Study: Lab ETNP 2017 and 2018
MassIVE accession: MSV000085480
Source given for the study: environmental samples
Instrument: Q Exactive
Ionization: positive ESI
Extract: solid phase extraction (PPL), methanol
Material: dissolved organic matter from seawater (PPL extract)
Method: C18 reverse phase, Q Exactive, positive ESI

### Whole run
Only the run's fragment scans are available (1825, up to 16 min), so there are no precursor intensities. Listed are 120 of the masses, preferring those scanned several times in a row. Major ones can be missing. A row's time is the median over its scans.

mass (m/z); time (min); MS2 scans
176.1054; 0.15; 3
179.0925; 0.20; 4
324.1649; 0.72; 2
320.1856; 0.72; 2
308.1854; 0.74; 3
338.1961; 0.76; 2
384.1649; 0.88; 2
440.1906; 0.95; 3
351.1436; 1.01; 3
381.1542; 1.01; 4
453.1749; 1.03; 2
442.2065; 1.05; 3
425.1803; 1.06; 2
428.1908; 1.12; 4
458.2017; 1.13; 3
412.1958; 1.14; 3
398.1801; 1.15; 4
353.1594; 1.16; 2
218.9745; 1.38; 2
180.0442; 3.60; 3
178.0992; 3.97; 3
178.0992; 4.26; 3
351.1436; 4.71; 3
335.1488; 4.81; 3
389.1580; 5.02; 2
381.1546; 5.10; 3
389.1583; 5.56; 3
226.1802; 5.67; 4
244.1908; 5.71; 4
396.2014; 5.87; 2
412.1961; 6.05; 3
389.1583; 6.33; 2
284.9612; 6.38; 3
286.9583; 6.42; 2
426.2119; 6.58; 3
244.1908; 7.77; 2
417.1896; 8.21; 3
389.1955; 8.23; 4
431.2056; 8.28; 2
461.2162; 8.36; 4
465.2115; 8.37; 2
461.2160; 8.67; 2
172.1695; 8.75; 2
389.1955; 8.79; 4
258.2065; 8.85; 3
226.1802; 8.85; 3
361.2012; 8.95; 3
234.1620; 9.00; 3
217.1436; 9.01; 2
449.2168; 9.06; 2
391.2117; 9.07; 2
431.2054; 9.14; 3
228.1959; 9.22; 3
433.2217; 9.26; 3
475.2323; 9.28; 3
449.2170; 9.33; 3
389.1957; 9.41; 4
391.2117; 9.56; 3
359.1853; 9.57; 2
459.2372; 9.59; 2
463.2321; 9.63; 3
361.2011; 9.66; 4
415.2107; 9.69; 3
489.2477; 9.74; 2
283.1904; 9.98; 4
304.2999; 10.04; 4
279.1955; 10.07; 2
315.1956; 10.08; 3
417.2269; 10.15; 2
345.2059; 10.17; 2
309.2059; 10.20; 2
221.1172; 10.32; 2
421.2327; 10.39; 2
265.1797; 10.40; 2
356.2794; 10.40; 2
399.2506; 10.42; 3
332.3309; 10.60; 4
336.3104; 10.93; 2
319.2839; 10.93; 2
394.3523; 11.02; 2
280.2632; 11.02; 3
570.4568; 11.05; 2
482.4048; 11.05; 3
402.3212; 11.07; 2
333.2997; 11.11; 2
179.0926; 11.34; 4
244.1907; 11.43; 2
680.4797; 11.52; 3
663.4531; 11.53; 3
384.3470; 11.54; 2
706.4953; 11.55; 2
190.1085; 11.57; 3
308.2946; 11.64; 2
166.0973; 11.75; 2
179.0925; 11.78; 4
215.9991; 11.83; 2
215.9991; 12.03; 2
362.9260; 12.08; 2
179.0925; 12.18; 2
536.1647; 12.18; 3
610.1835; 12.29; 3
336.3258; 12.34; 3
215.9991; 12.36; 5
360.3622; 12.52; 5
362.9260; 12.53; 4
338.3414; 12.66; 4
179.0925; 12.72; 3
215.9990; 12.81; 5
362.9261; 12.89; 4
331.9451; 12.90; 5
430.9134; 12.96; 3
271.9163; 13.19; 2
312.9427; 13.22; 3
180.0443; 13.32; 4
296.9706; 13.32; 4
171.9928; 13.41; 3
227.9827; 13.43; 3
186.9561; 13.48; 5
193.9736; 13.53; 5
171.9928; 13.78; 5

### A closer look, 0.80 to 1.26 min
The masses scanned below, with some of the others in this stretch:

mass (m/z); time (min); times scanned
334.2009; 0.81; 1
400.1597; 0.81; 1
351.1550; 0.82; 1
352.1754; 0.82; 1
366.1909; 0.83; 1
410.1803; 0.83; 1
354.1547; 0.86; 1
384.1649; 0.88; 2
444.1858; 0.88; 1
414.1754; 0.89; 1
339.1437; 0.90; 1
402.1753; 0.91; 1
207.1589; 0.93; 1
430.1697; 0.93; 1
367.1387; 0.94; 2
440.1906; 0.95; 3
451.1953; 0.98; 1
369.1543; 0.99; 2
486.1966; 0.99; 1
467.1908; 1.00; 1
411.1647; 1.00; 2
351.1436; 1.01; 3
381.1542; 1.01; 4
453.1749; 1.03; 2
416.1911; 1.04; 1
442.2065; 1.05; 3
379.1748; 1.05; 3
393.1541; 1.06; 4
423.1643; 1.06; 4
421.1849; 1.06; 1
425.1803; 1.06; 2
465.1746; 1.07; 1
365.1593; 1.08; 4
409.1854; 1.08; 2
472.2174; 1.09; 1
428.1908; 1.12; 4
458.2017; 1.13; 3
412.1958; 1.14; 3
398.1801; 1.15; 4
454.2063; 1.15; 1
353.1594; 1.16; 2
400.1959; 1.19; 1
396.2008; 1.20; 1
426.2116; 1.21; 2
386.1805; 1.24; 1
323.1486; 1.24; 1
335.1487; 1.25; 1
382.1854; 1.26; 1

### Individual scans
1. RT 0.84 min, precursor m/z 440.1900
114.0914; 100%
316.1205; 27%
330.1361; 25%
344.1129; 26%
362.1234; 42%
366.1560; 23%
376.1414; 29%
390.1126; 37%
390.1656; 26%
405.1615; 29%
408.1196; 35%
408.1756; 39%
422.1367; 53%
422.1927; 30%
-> Fragments with one fitting formula: 114.0914 C6H12NO+.

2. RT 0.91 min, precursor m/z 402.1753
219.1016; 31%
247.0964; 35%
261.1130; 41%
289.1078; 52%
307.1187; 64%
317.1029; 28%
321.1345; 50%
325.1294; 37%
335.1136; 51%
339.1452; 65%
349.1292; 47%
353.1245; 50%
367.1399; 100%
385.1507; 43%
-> Ion formula C18H28NO9+; adduct and structure open. (p = 1.00).
Assigned peaks: 219.1016 = C13H15O3+ (C5H13NO6 lost); 261.1130 = C15H17O4+; 289.1078 = C16H17O5+; 307.1187 = C16H19O6+; 317.1029 = C17H17O6+; 321.1345 = C17H21O6+; 325.1294 = C16H21O7+ (C2H7NO2 lost); 335.1136 = C17H19O7+; 339.1452 = C17H23O7+ (CH5NO2 lost); 349.1292 = C18H21O7+ (2 H2O + NH3 lost); 353.1245 = C17H21O8+; 367.1399 = C18H23O8+ (H2O + NH3 lost); 385.1507 = C18H25O9+ (NH3 lost)

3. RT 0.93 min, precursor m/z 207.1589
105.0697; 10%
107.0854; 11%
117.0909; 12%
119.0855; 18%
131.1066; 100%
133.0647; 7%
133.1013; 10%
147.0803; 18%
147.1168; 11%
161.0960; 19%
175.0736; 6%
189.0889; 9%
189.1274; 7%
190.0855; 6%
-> C10H23O4+; most likely C10H22O4 as [M+H]+. No structure assigned. (p = 0.97).
Assigned peaks: 105.0697 = C8H9+; 107.0854 = C8H11+; 117.0909 = C6H13O2+ (C4H10O2 lost); 119.0855 = C9H11+; 131.1066 = C7H15O2+ (C3H8O2 lost)

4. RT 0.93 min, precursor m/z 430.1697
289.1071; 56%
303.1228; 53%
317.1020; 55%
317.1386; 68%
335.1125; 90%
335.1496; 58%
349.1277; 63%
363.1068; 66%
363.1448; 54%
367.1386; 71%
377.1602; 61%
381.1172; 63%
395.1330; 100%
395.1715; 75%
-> C19H28NO10+; most likely C19H24O10 as [M+NH4]+. No structure assigned. (p = 0.96).
Assigned peaks: 289.1071 = C16H17O5+; 303.1228 = C17H19O5+; 317.1020 = C17H17O6+; 317.1386 = C18H21O5+; 335.1125 = C17H19O7+; 335.1496 = C18H23O6+ (CH5NO4 lost); 349.1277 = C18H21O7+; 363.1068 = C18H19O8+; 367.1386 = C18H23O8+ (CH5NO2 lost); 381.1172 = C18H21O9+; 395.1330 = C19H23O9+ (H2O + NH3 lost)

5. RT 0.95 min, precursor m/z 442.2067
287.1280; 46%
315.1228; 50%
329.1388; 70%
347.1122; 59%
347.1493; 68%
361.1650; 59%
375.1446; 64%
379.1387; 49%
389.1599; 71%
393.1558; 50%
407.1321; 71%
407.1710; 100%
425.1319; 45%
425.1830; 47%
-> C21H32NO9+; most likely C21H28O9 as [M+NH4]+. No structure assigned. (p = 0.97).
Assigned peaks: 315.1228 = C18H19O5+; 329.1388 = C19H21O5+; 347.1122 = C18H19O7+; 347.1493 = C19H23O6+; 361.1650 = C20H25O6+; 375.1446 = C20H23O7+; 379.1387 = C19H23O8+; 389.1599 = C21H25O7+ (2 H2O + NH3 lost); 393.1558 = C20H25O8+; 407.1710 = C21H27O8+ (H2O + NH3 lost)

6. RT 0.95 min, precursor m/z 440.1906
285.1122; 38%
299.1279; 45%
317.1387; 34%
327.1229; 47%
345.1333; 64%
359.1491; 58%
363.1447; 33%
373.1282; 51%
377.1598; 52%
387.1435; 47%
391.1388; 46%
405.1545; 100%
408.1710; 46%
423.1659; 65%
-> Ion formula C21H30NO9+; adduct and structure open. (p = 0.99).
Assigned peaks: 299.1279 = C18H19O4+; 317.1387 = C18H21O5+ (C3H9NO4 lost); 327.1229 = C19H19O5+; 345.1333 = C19H21O6+; 359.1491 = C20H23O6+; 363.1447 = C19H23O7+ (C2H7NO2 lost); 373.1282 = C20H21O7+; 377.1598 = C20H25O7+ (CH5NO2 lost); 387.1435 = C21H23O7+ (2 H2O + NH3 lost); 391.1388 = C20H23O8+; 405.1545 = C21H25O8+ (H2O + NH3 lost); 423.1659 = C21H27O9+ (NH3 lost)

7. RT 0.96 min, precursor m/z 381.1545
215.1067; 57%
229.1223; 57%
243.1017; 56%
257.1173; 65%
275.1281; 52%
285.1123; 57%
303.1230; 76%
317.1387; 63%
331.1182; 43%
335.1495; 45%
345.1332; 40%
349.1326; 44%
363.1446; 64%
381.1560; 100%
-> Ion formula C19H25O8+; adduct and structure open. (p = 1.00).
Assigned peaks: 215.1067 = C14H15O2+ (C5H10O6 lost); 229.1223 = C15H17O2+ (C4H8O6 lost); 243.1017 = C15H15O3+ (C4H10O5 lost); 257.1173 = C16H17O3+ (C3H8O5 lost); 275.1281 = C16H19O4+ (C3H6O4 lost); 285.1123 = C17H17O4+; 303.1230 = C17H19O5+ (C2H6O3 lost); 317.1387 = C18H21O5+ (CH2O2 + H2O lost); 331.1182 = C18H19O6+; 335.1495 = C18H23O6+ (CH2O2 lost); 345.1332 = C19H21O6+ (2 H2O lost); 363.1446 = C19H23O7+ (H2O lost); 381.1560 = C19H25O8+ (precursor)

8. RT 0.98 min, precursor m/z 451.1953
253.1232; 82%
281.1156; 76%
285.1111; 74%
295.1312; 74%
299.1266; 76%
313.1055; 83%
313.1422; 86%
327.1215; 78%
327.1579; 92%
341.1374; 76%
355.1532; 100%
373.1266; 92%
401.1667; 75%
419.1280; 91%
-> Ion formula C23H31O9+; adduct and structure open. (p = 0.97).
Assigned peaks: 253.1232 = C17H17O2+ (C6H14O7 lost); 285.1111 = C17H17O4+ (C6H14O5 lost); 299.1266 = C18H19O4+ (C5H12O5 lost); 313.1422 = C19H21O4+ (C4H10O5 lost); 327.1579 = C20H23O4+ (C3H8O5 lost); 341.1374 = C20H21O5+; 355.1532 = C21H23O5+; 373.1266 = C20H21O7+

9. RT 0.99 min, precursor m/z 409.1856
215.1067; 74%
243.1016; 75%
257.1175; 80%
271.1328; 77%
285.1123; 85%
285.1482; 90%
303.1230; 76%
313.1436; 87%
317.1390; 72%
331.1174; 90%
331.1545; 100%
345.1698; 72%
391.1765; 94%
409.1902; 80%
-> C21H29O8+; most likely C21H28O8 as [M+H]+. No structure assigned. (p = 0.93).
Assigned peaks: 215.1067 = C14H15O2+ (C7H14O6 lost); 243.1016 = C15H15O3+ (C6H14O5 lost); 257.1175 = C16H17O3+ (C5H12O5 lost); 271.1328 = C17H19O3+ (C4H10O5 lost); 285.1482 = C18H21O3+ (C3H8O5 lost); 303.1230 = C17H19O5+ (C4H10O3 lost); 313.1436 = C19H21O4+; 317.1390 = C18H21O5+ (C3H8O3 lost); 331.1174 = C18H19O6+; 331.1545 = C19H23O5+ (C2H6O3 lost); 345.1698 = C20H25O5+ (CH2O2 + H2O lost); 391.1765 = C21H27O7+ (H2O lost); 409.1902 = C21H29O8+ (precursor)

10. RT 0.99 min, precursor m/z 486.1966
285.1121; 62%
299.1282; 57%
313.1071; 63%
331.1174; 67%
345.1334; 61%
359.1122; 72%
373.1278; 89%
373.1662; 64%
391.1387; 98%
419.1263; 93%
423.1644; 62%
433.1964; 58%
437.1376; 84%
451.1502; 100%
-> C22H32NO11+; most likely C22H28O11 as [M+NH4]+. No structure assigned. (p = 0.95).
Assigned peaks: 345.1334 = C19H21O6+; 359.1122 = C19H19O7+; 373.1278 = C20H21O7+; 391.1387 = C20H23O8+; 423.1644 = C21H27O9+ (CH5NO2 lost)

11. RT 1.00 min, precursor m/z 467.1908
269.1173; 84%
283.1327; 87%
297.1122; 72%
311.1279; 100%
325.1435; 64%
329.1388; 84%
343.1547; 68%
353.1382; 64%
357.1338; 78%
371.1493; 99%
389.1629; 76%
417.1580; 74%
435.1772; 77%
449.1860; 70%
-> C23H31O10+; most likely C23H30O10 as [M+H]+. No structure assigned. (p = 0.84).
Assigned peaks: 269.1173 = C17H17O3+ (C6H14O7 lost); 283.1327 = C18H19O3+ (C5H12O7 lost); 325.1435 = C20H21O4+; 329.1388 = C19H21O5+ (C4H10O5 lost); 343.1547 = C20H23O5+ (C3H8O5 lost); 353.1382 = C21H21O5+; 357.1338 = C20H21O6+; 371.1493 = C21H23O6+

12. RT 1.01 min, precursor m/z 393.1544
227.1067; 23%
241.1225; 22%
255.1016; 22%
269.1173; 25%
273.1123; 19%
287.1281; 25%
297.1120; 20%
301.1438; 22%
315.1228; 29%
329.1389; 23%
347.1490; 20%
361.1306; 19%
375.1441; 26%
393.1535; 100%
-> Ion formula C20H25O8+; adduct and structure open. (p = 1.00).
Assigned peaks: 227.1067 = C15H15O2+ (C5H10O6 lost); 241.1225 = C16H17O2+ (C4H8O6 lost); 255.1016 = C16H15O3+ (C4H10O5 lost); 269.1173 = C17H17O3+ (C3H8O5 lost); 273.1123 = C16H17O4+ (C4H8O4 lost); 287.1281 = C17H19O4+ (C3H6O4 lost); 297.1120 = C18H17O4+; 301.1438 = C18H21O4+ (C2H4O4 lost); 315.1228 = C18H19O5+ (C2H6O3 lost); 329.1389 = C19H21O5+ (CH2O2 + H2O lost); 347.1490 = C19H23O6+ (CH2O2 lost); 375.1441 = C20H23O7+ (H2O lost); 393.1535 = C20H25O8+ (precursor)

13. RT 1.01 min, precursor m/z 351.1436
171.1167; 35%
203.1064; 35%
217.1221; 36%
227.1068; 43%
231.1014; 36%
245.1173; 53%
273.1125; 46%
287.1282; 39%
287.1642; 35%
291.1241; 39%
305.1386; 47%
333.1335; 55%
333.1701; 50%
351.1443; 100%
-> C18H23O7+; most likely C18H22O7 as [M+H]+. No structure assigned. (p = 0.90).
Assigned peaks: 171.1167 = C13H15+ (C5H8O7 lost); 203.1064 = C13H15O2+ (C5H8O5 lost); 217.1221 = C14H17O2+ (C4H6O5 lost); 227.1068 = C15H15O2+ (C3H8O5 lost); 231.1014 = C14H15O3+ (C4H8O4 lost); 245.1173 = C15H17O3+ (C3H6O4 lost); 273.1125 = C16H17O4+ (C2H6O3 lost); 287.1282 = C17H19O4+ (CH2O2 + H2O lost); 305.1386 = C17H21O5+ (CH2O2 lost); 333.1335 = C18H21O6+ (H2O lost); 351.1443 = C18H23O7+ (precursor)

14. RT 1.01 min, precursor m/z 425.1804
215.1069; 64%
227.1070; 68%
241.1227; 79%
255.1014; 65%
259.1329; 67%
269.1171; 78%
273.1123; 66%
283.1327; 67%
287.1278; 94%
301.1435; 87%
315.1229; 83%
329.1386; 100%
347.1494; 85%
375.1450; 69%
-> Appears at about the same time as scan 5, and the two masses fit one molecule, C21H28O9, as [M+NH4]+ there and [M+H]+ here. The ion is then C21H29O9+.
Assigned peaks: 215.1069 = C14H15O2+; 227.1070 = C15H15O2+ (C6H14O7 lost); 241.1227 = C16H17O2+ (C5H12O7 lost); 259.1329 = C16H19O3+ (C5H10O6 lost); 273.1123 = C16H17O4+ (C5H12O5 lost); 283.1327 = C18H19O3+; 287.1278 = C17H19O4+ (C4H10O5 lost); 301.1435 = C18H21O4+ (C3H8O5 lost); 315.1229 = C18H19O5+; 329.1386 = C19H21O5+; 347.1494 = C19H23O6+ (C2H6O3 lost); 375.1450 = C20H23O7+

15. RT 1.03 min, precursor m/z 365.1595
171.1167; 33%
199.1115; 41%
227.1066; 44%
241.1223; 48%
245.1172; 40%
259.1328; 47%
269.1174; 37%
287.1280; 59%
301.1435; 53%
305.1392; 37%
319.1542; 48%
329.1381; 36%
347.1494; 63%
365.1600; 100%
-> Ion formula C19H25O7+; adduct and structure open. (p = 1.00).
Assigned peaks: 171.1167 = C13H15+ (C6H10O7 lost); 199.1115 = C14H15O+ (C5H10O6 lost); 227.1066 = C15H15O2+ (C4H10O5 lost); 241.1223 = C16H17O2+ (C3H8O5 lost); 245.1172 = C15H17O3+ (C4H8O4 lost); 259.1328 = C16H19O3+ (C3H6O4 lost); 269.1174 = C17H17O3+; 287.1280 = C17H19O4+ (C2H6O3 lost); 301.1435 = C18H21O4+ (CH2O2 + H2O lost); 305.1392 = C17H21O5+ (C2H4O2 lost); 319.1542 = C18H23O5+ (CH2O2 lost); 329.1381 = C19H21O5+ (2 H2O lost); 347.1494 = C19H23O6+ (H2O lost); 365.1600 = C19H25O7+ (precursor)

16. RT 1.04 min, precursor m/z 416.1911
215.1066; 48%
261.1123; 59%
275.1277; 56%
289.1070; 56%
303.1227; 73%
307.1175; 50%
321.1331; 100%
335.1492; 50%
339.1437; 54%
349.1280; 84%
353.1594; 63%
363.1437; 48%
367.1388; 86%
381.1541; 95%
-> C19H30NO9+; most likely C19H26O9 as [M+NH4]+. No structure assigned. (p = 0.96).
Assigned peaks: 215.1066 = C14H15O2+; 275.1277 = C16H19O4+; 289.1070 = C16H17O5+; 303.1227 = C17H19O5+; 307.1175 = C16H19O6+; 321.1331 = C17H21O6+; 335.1492 = C18H23O6+; 339.1437 = C17H23O7+ (C2H7NO2 lost); 349.1280 = C18H21O7+; 353.1594 = C18H25O7+ (CH5NO2 lost); 363.1437 = C19H23O7+ (2 H2O + NH3 lost); 367.1388 = C18H23O8+; 381.1541 = C19H25O8+ (H2O + NH3 lost)

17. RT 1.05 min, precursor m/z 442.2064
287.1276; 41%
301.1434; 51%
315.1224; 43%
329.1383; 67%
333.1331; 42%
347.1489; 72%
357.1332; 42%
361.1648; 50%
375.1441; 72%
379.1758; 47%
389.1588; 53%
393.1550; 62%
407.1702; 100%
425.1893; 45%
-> C21H32NO9+; most likely C21H28O9 as [M+NH4]+. No structure assigned. (p = 0.96).
Assigned peaks: 301.1434 = C18H21O4+; 315.1224 = C18H19O5+; 329.1383 = C19H21O5+; 333.1331 = C18H21O6+; 347.1489 = C19H23O6+; 357.1332 = C20H21O6+; 361.1648 = C20H25O6+; 375.1441 = C20H23O7+; 379.1758 = C20H27O7+ (CH5NO2 lost); 389.1588 = C21H25O7+ (2 H2O + NH3 lost); 393.1550 = C20H25O8+; 407.1702 = C21H27O8+ (H2O + NH3 lost)

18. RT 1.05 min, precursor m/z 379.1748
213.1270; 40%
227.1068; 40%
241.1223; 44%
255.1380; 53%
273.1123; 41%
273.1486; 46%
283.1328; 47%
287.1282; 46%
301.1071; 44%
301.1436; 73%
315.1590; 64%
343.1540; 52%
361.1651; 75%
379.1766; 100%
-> Ion formula C20H27O7+; adduct and structure open. (p = 1.00).
Assigned peaks: 213.1270 = C15H17O+ (C5H10O6 lost); 227.1068 = C15H15O2+ (C5H12O5 lost); 241.1223 = C16H17O2+ (C4H10O5 lost); 255.1380 = C17H19O2+ (C3H8O5 lost); 273.1123 = C16H17O4+ (C4H10O3 lost); 273.1486 = C17H21O3+ (C3H6O4 lost); 283.1328 = C18H19O3+; 287.1282 = C17H19O4+ (C3H8O3 lost); 301.1071 = C17H17O5+; 301.1436 = C18H21O4+ (C2H6O3 lost); 315.1590 = C19H23O4+ (CH2O2 + H2O lost); 343.1540 = C20H23O5+ (2 H2O lost); 361.1651 = C20H25O6+ (H2O lost); 379.1766 = C20H27O7+ (precursor)

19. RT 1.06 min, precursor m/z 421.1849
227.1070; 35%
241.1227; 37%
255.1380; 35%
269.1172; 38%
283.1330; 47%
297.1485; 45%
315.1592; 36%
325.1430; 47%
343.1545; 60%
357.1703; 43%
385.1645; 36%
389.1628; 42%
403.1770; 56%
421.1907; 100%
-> Ion formula C22H29O8+; adduct and structure open. (p = 1.00).
Assigned peaks: 227.1070 = C15H15O2+ (C7H14O6 lost); 241.1227 = C16H17O2+ (C6H12O6 lost); 255.1380 = C17H19O2+ (C5H10O6 lost); 269.1172 = C17H17O3+ (C5H12O5 lost); 283.1330 = C18H19O3+ (C4H10O5 lost); 297.1485 = C19H21O3+ (C3H8O5 lost); 315.1592 = C19H23O4+ (C3H6O4 lost); 325.1430 = C20H21O4+; 343.1545 = C20H23O5+ (C2H6O3 lost); 357.1703 = C21H25O5+ (CH2O2 + H2O lost); 385.1645 = C22H25O6+ (2 H2O lost)

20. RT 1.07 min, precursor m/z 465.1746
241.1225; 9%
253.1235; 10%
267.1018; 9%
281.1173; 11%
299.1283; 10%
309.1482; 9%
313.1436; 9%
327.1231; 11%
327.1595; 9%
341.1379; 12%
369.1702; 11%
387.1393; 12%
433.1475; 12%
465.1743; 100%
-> Best ion formula, uncertain: C23H29O10+. (p = 0.59).
Assigned peaks: 241.1225 = C16H17O2+; 267.1018 = C17H15O3+ (C6H14O7 lost); 281.1173 = C18H17O3+ (C5H12O7 lost); 299.1283 = C18H19O4+ (C5H10O6 lost); 309.1482 = C20H21O3+ (C3H8O7 lost); 313.1436 = C19H21O4+ (C4H8O6 lost); 327.1231 = C19H19O5+ (C4H10O5 lost); 327.1595 = C20H23O4+ (C3H6O6 lost); 341.1379 = C20H21O5+ (C3H8O5 lost); 369.1702 = C22H25O5+ (CH4O5 lost); 433.1475 = C22H25O9+ (CH4O lost); 465.1743 = C23H29O10+ (precursor)

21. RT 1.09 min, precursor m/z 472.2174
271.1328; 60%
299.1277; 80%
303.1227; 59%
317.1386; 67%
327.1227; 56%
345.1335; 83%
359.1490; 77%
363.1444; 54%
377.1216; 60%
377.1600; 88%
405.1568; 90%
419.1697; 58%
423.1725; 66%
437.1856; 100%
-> Ion formula C22H34NO10+; adduct and structure open.

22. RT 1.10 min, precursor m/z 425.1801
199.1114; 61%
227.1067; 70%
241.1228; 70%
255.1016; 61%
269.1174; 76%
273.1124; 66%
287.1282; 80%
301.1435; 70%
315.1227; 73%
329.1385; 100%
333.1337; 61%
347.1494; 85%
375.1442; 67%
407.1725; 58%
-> Comes out with scan 5, and the two masses fit one molecule, C21H28O9, as [M+NH4]+ there and [M+H]+ here. That would make the ion C21H29O9+.
Assigned peaks: 199.1114 = C14H15O+; 227.1067 = C15H15O2+ (C6H14O7 lost); 241.1228 = C16H17O2+ (C5H12O7 lost); 273.1124 = C16H17O4+ (C5H12O5 lost); 287.1282 = C17H19O4+ (C4H10O5 lost); 301.1435 = C18H21O4+ (C3H8O5 lost); 315.1227 = C18H19O5+; 329.1385 = C19H21O5+; 333.1337 = C18H21O6+ (C3H8O3 lost); 347.1494 = C19H23O6+ (C2H6O3 lost); 375.1442 = C20H23O7+

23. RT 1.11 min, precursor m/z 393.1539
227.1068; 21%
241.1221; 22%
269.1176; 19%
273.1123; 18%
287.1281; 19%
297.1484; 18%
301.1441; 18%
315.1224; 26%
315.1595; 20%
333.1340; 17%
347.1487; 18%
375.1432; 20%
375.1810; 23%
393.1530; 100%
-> Ion formula C20H25O8+; adduct and structure open. (p = 0.97).
Assigned peaks: 227.1068 = C15H15O2+ (C5H10O6 lost); 241.1221 = C16H17O2+ (C4H8O6 lost); 269.1176 = C17H17O3+ (C3H8O5 lost); 273.1123 = C16H17O4+ (C4H8O4 lost); 287.1281 = C17H19O4+ (C3H6O4 lost); 297.1484 = C19H21O3+ (CH4O5 lost); 301.1441 = C18H21O4+ (C2H4O4 lost); 315.1224 = C18H19O5+ (C2H6O3 lost); 315.1595 = C19H23O4+ (CH2O4 lost); 333.1340 = C18H21O6+ (C2H4O2 lost); 347.1487 = C19H23O6+ (CH2O2 lost); 375.1432 = C20H23O7+ (H2O lost); 393.1530 = C20H25O8+ (precursor)

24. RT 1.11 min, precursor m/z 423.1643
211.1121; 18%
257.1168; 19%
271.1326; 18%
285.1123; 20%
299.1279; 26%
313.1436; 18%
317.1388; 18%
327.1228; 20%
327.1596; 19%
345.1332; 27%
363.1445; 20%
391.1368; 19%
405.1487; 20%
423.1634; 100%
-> Ion formula C21H27O9+; adduct and structure open. (p = 0.98).
Assigned peaks: 211.1121 = C15H15O+; 257.1168 = C16H17O3+ (C5H10O6 lost); 271.1326 = C17H19O3+ (C4H8O6 lost); 285.1123 = C17H17O4+ (C4H10O5 lost); 299.1279 = C18H19O4+ (C3H8O5 lost); 313.1436 = C19H21O4+ (C2H6O5 lost); 317.1388 = C18H21O5+ (C3H6O4 lost); 327.1228 = C19H19O5+; 327.1596 = C20H23O4+ (CH4O5 lost); 345.1332 = C19H21O6+ (C2H6O3 lost); 363.1445 = C19H23O7+ (C2H4O2 lost); 423.1634 = C21H27O9+ (precursor)

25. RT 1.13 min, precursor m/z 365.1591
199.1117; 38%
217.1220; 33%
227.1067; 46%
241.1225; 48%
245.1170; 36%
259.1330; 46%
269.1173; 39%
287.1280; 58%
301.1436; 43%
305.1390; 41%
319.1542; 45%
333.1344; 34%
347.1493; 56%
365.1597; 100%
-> Ion formula C19H25O7+; adduct and structure open. (p = 1.00).
Assigned peaks: 199.1117 = C14H15O+ (C5H10O6 lost); 217.1220 = C14H17O2+ (C5H8O5 lost); 227.1067 = C15H15O2+ (C4H10O5 lost); 241.1225 = C16H17O2+ (C3H8O5 lost); 245.1170 = C15H17O3+ (C4H8O4 lost); 259.1330 = C16H19O3+ (C3H6O4 lost); 269.1173 = C17H17O3+; 287.1280 = C17H19O4+ (C2H6O3 lost); 301.1436 = C18H21O4+ (CH2O2 + H2O lost); 305.1390 = C17H21O5+ (C2H4O2 lost); 319.1542 = C18H23O5+ (CH2O2 lost); 333.1344 = C18H21O6+ (CH4O lost); 347.1493 = C19H23O6+ (H2O lost); 365.1597 = C19H25O7+ (precursor)

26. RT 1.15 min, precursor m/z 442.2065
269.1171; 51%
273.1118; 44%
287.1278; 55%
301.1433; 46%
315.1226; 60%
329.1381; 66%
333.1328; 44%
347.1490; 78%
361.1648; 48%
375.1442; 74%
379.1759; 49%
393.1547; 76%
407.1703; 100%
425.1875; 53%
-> C21H32NO9+; most likely C21H28O9 as [M+NH4]+. No structure assigned. (p = 0.99).
Assigned peaks: 301.1433 = C18H21O4+; 315.1226 = C18H19O5+; 329.1381 = C19H21O5+; 333.1328 = C18H21O6+; 347.1490 = C19H23O6+; 361.1648 = C20H25O6+; 375.1442 = C20H23O7+; 379.1759 = C20H27O7+ (CH5NO2 lost); 393.1547 = C20H25O8+; 407.1703 = C21H27O8+ (H2O + NH3 lost)

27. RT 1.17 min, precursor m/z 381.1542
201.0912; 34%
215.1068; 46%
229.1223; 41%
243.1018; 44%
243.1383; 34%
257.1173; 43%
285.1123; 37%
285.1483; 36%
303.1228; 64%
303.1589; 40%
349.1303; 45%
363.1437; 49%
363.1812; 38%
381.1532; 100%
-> Elutes with scan 16, and the two masses fit one molecule, C19H26O9, as [M+NH4]+ there and [M+H-H2O]+ here. That would make the ion C19H25O8+.
Assigned peaks: 201.0912 = C13H13O2+ (C6H12O6 lost); 215.1068 = C14H15O2+ (C5H10O6 lost); 229.1223 = C15H17O2+ (C4H8O6 lost); 243.1018 = C15H15O3+ (C4H10O5 lost); 243.1383 = C16H19O2+ (C3H6O6 lost); 257.1173 = C16H17O3+ (C3H8O5 lost); 285.1123 = C17H17O4+; 285.1483 = C18H21O3+ (CH4O5 lost); 303.1228 = C17H19O5+ (C2H6O3 lost); 303.1589 = C18H23O4+ (CH2O4 lost); 363.1437 = C19H23O7+ (H2O lost); 381.1532 = C19H25O8+ (precursor)

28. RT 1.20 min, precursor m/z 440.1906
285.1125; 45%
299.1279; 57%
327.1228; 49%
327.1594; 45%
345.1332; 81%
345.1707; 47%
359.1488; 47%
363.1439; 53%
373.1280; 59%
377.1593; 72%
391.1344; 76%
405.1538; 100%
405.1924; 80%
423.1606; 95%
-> C21H30NO9+; most likely C21H26O9 as [M+NH4]+. No structure assigned. (p = 0.97).
Assigned peaks: 299.1279 = C18H19O4+; 327.1228 = C19H19O5+; 327.1594 = C20H23O4+; 345.1332 = C19H21O6+; 345.1707 = C20H25O5+ (CH5NO4 lost); 359.1488 = C20H23O6+; 363.1439 = C19H23O7+ (C2H7NO2 lost); 373.1280 = C20H21O7+; 377.1593 = C20H25O7+ (CH5NO2 lost); 405.1538 = C21H25O8+ (H2O + NH3 lost)

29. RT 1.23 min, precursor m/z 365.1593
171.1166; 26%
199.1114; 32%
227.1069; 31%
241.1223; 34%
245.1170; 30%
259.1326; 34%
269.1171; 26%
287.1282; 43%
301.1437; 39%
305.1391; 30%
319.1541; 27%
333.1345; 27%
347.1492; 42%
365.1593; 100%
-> Ion formula C19H25O7+; adduct and structure open. (p = 1.00).
Assigned peaks: 171.1166 = C13H15+ (C6H10O7 lost); 199.1114 = C14H15O+ (C5H10O6 lost); 227.1069 = C15H15O2+ (C4H10O5 lost); 241.1223 = C16H17O2+ (C3H8O5 lost); 245.1170 = C15H17O3+ (C4H8O4 lost); 259.1326 = C16H19O3+ (C3H6O4 lost); 269.1171 = C17H17O3+; 287.1282 = C17H19O4+ (C2H6O3 lost); 301.1437 = C18H21O4+ (CH2O2 + H2O lost); 305.1391 = C17H21O5+ (C2H4O2 lost); 319.1541 = C18H23O5+ (CH2O2 lost); 333.1345 = C18H21O6+ (CH4O lost); 347.1492 = C19H23O6+ (H2O lost); 365.1593 = C19H25O7+ (precursor)

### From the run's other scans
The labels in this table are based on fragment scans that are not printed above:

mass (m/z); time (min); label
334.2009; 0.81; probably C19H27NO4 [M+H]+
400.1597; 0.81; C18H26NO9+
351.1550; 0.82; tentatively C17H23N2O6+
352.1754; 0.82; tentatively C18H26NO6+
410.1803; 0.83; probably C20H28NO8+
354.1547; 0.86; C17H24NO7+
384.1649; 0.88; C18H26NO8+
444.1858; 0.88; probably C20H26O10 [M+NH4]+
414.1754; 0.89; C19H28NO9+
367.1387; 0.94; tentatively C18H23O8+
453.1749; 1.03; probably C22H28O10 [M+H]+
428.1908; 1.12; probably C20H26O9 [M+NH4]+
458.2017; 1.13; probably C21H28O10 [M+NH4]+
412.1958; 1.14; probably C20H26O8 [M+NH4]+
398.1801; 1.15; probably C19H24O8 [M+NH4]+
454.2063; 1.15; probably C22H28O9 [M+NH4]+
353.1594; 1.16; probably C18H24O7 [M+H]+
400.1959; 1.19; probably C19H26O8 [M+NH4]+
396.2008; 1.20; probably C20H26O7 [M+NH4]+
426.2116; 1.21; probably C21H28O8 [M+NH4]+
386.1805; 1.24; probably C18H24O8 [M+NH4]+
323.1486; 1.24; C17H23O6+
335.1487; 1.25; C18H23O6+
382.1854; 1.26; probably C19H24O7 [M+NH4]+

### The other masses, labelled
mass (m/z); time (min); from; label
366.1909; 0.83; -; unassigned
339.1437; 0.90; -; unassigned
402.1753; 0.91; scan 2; C18H28NO9+
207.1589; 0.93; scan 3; probably C10H22O4 [M+H]+
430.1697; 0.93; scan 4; probably C19H24O10 [M+NH4]+
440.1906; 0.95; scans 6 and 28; probably C21H26O9 [M+NH4]+
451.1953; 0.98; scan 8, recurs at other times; C23H31O9+ (perhaps background, or a peak's tail)
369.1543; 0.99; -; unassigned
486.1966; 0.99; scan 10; probably C22H28O11 [M+NH4]+
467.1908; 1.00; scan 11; probably C23H30O10 [M+H]+
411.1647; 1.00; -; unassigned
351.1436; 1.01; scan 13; probably C18H22O7 [M+H]+
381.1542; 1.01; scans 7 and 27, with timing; probably [M+H-H2O]+ of the molecule that gives 416.1911 (C19H26O9)
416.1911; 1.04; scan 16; probably C19H26O9 [M+NH4]+
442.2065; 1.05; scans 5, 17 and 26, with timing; probably [M+NH4]+ of the molecule that gives 425.1803 (C21H28O9)
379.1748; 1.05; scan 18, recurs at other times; C20H27O7+ (perhaps background, or a peak's tail)
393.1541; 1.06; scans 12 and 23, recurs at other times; C20H25O8+ (perhaps background, or a peak's tail)
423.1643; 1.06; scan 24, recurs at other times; C21H27O9+ (perhaps background, or a peak's tail)
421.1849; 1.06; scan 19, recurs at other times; C22H29O8+ (perhaps background, or a peak's tail)
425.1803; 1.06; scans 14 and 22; probably C21H28O9 [M+H]+
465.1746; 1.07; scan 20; tentatively C23H29O10+
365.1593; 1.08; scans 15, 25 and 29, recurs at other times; C19H25O7+ (perhaps background, or a peak's tail)
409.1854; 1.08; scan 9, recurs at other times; probably C21H28O8 [M+H]+ (perhaps background, or a peak's tail)
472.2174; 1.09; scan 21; probably C22H34NO10+

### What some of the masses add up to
- At 1.04 min, 2 masses probably come from one molecule, C19H26O9: 416.1911 [M+NH4]+ and 381.1542 [M+H-H2O]+.
- At 1.06 min, 2 masses probably come from one molecule, C21H28O9: 425.1803 [M+H]+ and 442.2065 [M+NH4]+.